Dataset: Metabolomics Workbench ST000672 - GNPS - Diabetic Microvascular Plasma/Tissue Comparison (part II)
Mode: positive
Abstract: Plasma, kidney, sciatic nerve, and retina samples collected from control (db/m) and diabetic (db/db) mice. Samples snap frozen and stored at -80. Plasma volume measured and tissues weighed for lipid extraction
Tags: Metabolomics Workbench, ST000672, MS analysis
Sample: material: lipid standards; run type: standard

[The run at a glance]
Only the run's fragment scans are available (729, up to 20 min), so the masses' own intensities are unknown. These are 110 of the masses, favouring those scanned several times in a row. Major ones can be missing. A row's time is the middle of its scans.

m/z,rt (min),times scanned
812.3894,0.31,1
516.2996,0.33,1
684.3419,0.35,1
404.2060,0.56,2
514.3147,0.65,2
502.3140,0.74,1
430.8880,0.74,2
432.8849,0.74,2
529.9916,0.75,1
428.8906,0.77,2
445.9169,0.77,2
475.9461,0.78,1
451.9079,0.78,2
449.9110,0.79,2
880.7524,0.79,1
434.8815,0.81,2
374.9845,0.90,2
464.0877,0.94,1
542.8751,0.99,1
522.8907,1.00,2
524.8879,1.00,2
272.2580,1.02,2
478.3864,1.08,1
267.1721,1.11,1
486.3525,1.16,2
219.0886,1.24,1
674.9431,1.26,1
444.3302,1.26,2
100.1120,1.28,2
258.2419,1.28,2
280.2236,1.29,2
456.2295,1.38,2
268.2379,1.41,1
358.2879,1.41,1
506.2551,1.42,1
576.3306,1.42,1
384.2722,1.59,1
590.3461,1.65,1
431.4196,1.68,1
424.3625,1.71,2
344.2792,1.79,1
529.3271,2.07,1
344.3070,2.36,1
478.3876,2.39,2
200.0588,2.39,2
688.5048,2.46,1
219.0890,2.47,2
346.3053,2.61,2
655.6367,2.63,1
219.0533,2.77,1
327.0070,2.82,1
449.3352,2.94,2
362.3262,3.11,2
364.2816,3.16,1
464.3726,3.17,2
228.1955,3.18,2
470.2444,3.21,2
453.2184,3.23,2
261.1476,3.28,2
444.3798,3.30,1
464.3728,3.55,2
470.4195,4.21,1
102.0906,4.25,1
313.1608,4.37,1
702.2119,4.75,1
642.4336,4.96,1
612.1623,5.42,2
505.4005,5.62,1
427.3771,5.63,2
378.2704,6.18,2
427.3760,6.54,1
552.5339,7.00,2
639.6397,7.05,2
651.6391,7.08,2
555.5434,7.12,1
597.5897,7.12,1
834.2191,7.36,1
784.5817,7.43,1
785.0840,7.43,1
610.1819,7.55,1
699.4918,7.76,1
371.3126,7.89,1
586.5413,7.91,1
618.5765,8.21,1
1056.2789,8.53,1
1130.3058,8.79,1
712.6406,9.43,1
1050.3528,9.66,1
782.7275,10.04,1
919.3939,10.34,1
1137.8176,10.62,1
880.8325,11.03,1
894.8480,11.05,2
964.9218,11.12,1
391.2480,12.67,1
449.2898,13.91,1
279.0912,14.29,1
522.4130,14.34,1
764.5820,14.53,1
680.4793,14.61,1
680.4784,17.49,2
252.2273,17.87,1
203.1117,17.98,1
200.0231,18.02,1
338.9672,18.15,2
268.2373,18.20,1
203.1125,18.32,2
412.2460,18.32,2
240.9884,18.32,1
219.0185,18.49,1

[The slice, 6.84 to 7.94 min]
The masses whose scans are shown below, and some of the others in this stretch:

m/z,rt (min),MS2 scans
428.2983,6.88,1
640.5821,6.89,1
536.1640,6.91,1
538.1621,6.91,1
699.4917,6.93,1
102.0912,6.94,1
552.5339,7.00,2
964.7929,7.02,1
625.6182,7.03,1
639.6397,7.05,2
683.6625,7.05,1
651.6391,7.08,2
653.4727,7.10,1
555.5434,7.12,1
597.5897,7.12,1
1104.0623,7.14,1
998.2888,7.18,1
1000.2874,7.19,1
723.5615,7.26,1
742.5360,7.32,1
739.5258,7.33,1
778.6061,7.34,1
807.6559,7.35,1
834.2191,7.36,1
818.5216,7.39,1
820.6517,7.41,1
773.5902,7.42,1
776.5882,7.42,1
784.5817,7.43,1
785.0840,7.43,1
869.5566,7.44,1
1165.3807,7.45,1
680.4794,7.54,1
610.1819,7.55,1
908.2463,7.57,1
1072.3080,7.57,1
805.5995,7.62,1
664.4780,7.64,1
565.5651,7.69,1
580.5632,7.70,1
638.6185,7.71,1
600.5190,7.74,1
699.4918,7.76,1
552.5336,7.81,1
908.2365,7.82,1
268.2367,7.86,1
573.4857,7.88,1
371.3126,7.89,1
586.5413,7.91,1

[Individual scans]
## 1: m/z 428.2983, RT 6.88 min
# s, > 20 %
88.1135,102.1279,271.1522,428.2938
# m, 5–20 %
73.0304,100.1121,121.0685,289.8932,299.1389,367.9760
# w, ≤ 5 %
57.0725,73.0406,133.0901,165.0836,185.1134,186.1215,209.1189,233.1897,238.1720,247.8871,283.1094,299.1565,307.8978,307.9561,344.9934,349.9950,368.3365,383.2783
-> Fragments with one fitting formula: 102.1279 C6H16N+, 100.1121 C6H14N+, 88.1135 C5H14N+. Formula candidates: C23H42NO6+ 0.35.

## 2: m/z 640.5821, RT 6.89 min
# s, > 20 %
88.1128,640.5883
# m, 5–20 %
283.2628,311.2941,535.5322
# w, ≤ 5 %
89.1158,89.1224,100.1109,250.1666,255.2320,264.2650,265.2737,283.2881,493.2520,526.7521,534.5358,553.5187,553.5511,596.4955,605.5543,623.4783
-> Fragments with one fitting formula: 88.1128 C5H14N+. Formula candidates: C39H78NO5+ 0.37.

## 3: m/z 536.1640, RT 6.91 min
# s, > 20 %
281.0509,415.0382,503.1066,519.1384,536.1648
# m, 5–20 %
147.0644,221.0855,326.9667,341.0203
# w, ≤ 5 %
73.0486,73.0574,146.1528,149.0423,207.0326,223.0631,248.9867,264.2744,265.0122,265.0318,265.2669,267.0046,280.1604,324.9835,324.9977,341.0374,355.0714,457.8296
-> Reads as siloxane background ion.

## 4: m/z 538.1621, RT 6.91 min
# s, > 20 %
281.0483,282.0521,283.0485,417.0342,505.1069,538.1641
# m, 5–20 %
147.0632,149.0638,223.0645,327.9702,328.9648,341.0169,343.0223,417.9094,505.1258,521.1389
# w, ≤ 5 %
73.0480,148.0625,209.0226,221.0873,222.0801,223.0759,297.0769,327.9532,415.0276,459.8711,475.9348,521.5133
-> Neutral losses: NH3 to 521.1389. Formula candidates: C27H28N3O7S+ 0.10.

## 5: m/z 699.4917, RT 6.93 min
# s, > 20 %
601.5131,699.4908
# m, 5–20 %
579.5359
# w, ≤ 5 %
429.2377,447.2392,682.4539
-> C37H73NaO8P+; most likely C37H73O8P as [M+Na]+. No structure assigned. Likely class: Glycerophospholipids. A better scan would help confirm this.
Peaks: 699.4908 C37H73NaO8P+ (precursor) | 601.5131 C37H70NaO4+ (H3PO4 lost) | 579.5359 C35H72NaO4+

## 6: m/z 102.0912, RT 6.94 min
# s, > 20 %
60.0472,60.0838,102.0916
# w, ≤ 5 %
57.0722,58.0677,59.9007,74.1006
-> Best ion formula, uncertain: C5H12NO+.

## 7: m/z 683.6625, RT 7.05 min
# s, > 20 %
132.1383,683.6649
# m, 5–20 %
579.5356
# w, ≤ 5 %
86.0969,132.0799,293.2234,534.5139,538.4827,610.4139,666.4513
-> Fragments with one fitting formula: 132.1383 C7H18NO+. Formula candidates: C42H87N2O4+ 0.38.

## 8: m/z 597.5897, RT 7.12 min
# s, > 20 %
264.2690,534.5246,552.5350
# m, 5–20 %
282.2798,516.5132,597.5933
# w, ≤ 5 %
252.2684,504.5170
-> Probably Cer 37:1;O2, C37H73NO3, as [M+NH4]+.
Peaks: 597.5933 C37H77N2O3+ (precursor) | 552.5350 C35H70NO3+ (C2H7N lost) | 534.5246 C35H68NO2+ | 516.5132 C35H66NO+ | 282.2798 C18H36NO+ | 264.2690 C18H34N+

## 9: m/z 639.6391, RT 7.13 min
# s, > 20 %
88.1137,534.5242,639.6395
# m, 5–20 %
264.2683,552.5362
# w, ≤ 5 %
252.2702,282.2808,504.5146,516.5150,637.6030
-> Fragments with one fitting formula: 88.1137 C5H14N+. Formula candidates: C40H83N2O3+ 0.46.

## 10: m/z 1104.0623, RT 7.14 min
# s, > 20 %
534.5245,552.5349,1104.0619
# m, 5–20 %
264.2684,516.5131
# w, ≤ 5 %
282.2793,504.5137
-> Best ion formula, uncertain: C70H139N2O6+. Some main peaks are unassigned, so the spectrum may be mixed.

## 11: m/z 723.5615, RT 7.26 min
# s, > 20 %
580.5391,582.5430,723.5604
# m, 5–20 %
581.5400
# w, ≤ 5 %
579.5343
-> Best ion formula, uncertain: C38H80N2O8P+. Another ion of the same compound would help confirm this.
Peaks: 723.5604 C38H80N2O8P+ (precursor) | 582.5430 C36H72NO4+

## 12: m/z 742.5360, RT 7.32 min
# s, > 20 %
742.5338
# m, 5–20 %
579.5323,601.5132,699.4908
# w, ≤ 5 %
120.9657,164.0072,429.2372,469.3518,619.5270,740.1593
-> Tentatively the lipid PE 34:0 (C39H78NO8P, [M+Na]+).
Peaks: 742.5338 C39H78NNaO8P+ (precursor) | 699.4908 C37H73NaO8P+ (C2H5N lost) | 619.5270 C37H72NaO5+ | 429.2372 C20H39NaO6P+ | 164.0072 C2H8NNaO4P+

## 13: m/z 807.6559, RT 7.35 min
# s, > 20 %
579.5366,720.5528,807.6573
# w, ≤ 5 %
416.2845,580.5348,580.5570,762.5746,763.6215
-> Tentatively the lipid HexCer 42:3;O3 (C48H89NO9, [M+H-H2O]+). The selected precursor is its M+1 isotope peak.

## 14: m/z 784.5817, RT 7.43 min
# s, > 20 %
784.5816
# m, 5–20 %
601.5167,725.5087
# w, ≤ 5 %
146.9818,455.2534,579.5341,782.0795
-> Best ion formula, uncertain: C42H84NNaO8P+.
Peaks: 784.5816 C42H84NNaO8P+ (precursor) | 725.5087 C39H75NaO8P+ (C3H9N lost) | 146.9818 C2H5NaO4P+

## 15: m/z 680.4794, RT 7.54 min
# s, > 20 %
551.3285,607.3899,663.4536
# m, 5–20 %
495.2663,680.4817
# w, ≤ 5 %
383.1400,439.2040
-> Likely Tris(2,4-di-tert-butylphenyl)phosphate, CC(C)(C)c1ccc(OP(=O)(Oc2ccc(C(C)(C)C)cc2C(C)(C)C)Oc2ccc(C(C)(C)C)cc2C(C)(C)C)c(C(C)(C)C)c1 or a close isomer (C42H63O4P, [M+NH4]+). Likely class: Organic phosphoric acids and derivatives.
Peaks: 680.4817 C42H67NO4P+ (precursor) | 663.4536 C42H64O4P+ (NH3 lost) | 607.3899 C38H56O4P+ (C4H11N lost) | 551.3285 C34H48O4P+ | 495.2663 C30H40O4P+ | 439.2040 C26H32O4P+
Structure candidates for C42H63O4P [M+NH4]+, most likely first: 0.36 Tris(2,4-di-tert-butylphenyl)phosphate, CC(C)(C)c1ccc(OP(=O)(Oc2ccc(C(C)(C)C)cc2C(C)(C)C)Oc2ccc(C(C)(C)C)cc2C(C)(C)C)c(C(C)(C)C)c1 | 0.04 tris(3,5-ditert-butylphenyl) phosphate, CC(C)(C)c1cc(OP(=O)(Oc2cc(C(C)(C)C)cc(C(C)(C)C)c2)Oc2cc(C(C)(C)C)cc(C(C)(C)C)c2)cc(C(C)(C)C)c1 | 0.60 something else

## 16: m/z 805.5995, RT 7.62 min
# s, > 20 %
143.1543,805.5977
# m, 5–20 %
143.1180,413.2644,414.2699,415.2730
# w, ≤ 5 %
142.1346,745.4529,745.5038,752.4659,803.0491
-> Best ion formula, uncertain: C47H83NO7P+. The selected precursor is its M+1 isotope peak.

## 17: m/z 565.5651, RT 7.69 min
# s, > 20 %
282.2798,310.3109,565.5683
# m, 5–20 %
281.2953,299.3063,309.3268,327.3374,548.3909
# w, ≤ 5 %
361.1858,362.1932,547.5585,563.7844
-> Likely N-[2-(hexadecanoylamino)ethyl]octadecanamide, CCCCCCCCCCCCCCCCCC(=O)NCCNC(=O)CCCCCCCCCCCCCCC or a close isomer (C36H72N2O2, [M+H]+). Likely class: Fatty Acyls.
Peaks: 565.5683 C36H73N2O2+ (precursor) | 547.5585 C36H71N2O+ (H2O lost) | 327.3374 C20H43N2O+ | 310.3109 C20H40NO+ | 309.3268 C20H41N2+ | 299.3063 C18H39N2O+ | 282.2798 C18H36NO+ | 281.2953 C18H37N2+

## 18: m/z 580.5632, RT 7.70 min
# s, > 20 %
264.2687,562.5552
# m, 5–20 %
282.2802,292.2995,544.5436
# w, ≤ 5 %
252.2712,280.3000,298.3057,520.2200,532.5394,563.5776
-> Level 3: Cer 18:1;O2/19:0 | C37H73NO3 | [M+H]+.
Peaks: 562.5552 C37H72NO2+ (H2O lost) | 544.5436 C37H70NO+ (2 H2O lost) | 292.2995 C20H38N+ | 282.2802 C18H36NO+ | 264.2687 C18H34N+ | 252.2712 C17H34N+

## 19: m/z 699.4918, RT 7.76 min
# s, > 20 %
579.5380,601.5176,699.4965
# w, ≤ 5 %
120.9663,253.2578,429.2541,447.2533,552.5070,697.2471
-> Probably PA 34:0, C37H73O8P, as [M+Na]+. Another ion of the same compound would help confirm this.
Peaks: 699.4965 C37H73NaO8P+ (precursor) | 601.5176 C37H70NaO4+ (H3PO4 lost) | 579.5380 C35H72NaO4+

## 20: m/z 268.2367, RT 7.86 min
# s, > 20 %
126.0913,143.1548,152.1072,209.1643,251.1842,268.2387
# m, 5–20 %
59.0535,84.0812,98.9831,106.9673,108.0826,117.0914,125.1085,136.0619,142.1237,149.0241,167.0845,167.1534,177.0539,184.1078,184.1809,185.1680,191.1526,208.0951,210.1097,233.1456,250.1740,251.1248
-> Neutral losses: C3H9N to 209.1643. Fragments with one fitting formula: 143.1548 C8H19N2+, 84.0812 C5H10N+. Possible markers: 84.0812 (lysine or pipecolate immonium).

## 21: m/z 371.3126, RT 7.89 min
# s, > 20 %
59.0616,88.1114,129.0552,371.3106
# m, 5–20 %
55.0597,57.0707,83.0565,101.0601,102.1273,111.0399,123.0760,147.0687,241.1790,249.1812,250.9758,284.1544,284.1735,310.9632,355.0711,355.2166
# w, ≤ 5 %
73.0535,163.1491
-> Fragments with one fitting formula: 102.1273 C6H16N+, 88.1114 C5H14N+, 59.0616 C2H7N2+, 57.0707 C4H9+.

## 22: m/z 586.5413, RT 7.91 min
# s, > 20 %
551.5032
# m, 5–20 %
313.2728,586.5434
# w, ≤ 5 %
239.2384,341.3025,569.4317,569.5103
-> C35H72NO5+; most likely C35H68O5 as [M+NH4]+. No structure assigned. Likely class: Glycerolipids.
Peaks: 586.5434 C35H72NO5+ (precursor) | 551.5032 C35H67O4+ (H2O + NH3 lost) | 313.2728 C19H37O3+

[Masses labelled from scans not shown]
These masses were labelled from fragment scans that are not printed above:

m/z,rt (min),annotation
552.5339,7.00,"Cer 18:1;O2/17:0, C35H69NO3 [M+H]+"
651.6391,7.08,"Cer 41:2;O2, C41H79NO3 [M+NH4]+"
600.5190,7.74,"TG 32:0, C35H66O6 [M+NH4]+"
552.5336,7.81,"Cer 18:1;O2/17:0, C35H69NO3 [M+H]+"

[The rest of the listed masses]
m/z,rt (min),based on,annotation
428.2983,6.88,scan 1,no label
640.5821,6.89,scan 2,no label
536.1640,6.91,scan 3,probably a siloxane background ion
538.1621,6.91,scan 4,no label
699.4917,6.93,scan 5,probably C37H73O8P [M+Na]+
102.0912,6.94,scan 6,tentatively C5H12NO+
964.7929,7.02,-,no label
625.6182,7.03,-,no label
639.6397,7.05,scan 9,no label
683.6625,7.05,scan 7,no label
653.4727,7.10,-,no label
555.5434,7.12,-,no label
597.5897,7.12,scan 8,"likely Cer 37:1;O2, C37H73NO3 [M+NH4]+"
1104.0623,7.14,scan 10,tentatively C70H139N2O6+ (the spectrum may be mixed)
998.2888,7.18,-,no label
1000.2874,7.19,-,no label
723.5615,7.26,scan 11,tentatively C38H80N2O8P+
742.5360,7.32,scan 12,"tentatively PE 34:0, C39H78NO8P [M+Na]+"
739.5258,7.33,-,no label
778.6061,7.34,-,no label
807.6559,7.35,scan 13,perhaps an isotope peak of C48H88NO8+
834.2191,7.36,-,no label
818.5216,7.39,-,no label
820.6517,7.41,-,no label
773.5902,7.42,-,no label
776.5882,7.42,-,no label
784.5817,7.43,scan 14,tentatively C42H84NNaO8P+
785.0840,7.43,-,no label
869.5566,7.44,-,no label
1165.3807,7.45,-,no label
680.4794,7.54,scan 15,"likely Tris(2,4-di-tert-butylphenyl)phosphate or an isomer, C42H63O4P [M+NH4]+, usually a lab contaminant"
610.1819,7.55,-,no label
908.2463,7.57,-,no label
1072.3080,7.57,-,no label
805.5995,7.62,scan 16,perhaps an isotope peak of C47H83NO7P+
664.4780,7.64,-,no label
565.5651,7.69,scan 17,"likely N-[2-(hexadecanoylamino)ethyl]octadecanamide or an isomer, C36H72N2O2 [M+H]+, usually a lab contaminant"
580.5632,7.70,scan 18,"Cer 18:1;O2/19:0, C37H73NO3 [M+H]+"
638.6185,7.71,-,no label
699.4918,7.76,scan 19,"likely PA 34:0, C37H73O8P [M+Na]+"
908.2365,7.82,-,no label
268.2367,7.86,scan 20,no label
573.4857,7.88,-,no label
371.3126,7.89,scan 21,no label
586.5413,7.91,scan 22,probably C35H68O5 [M+NH4]+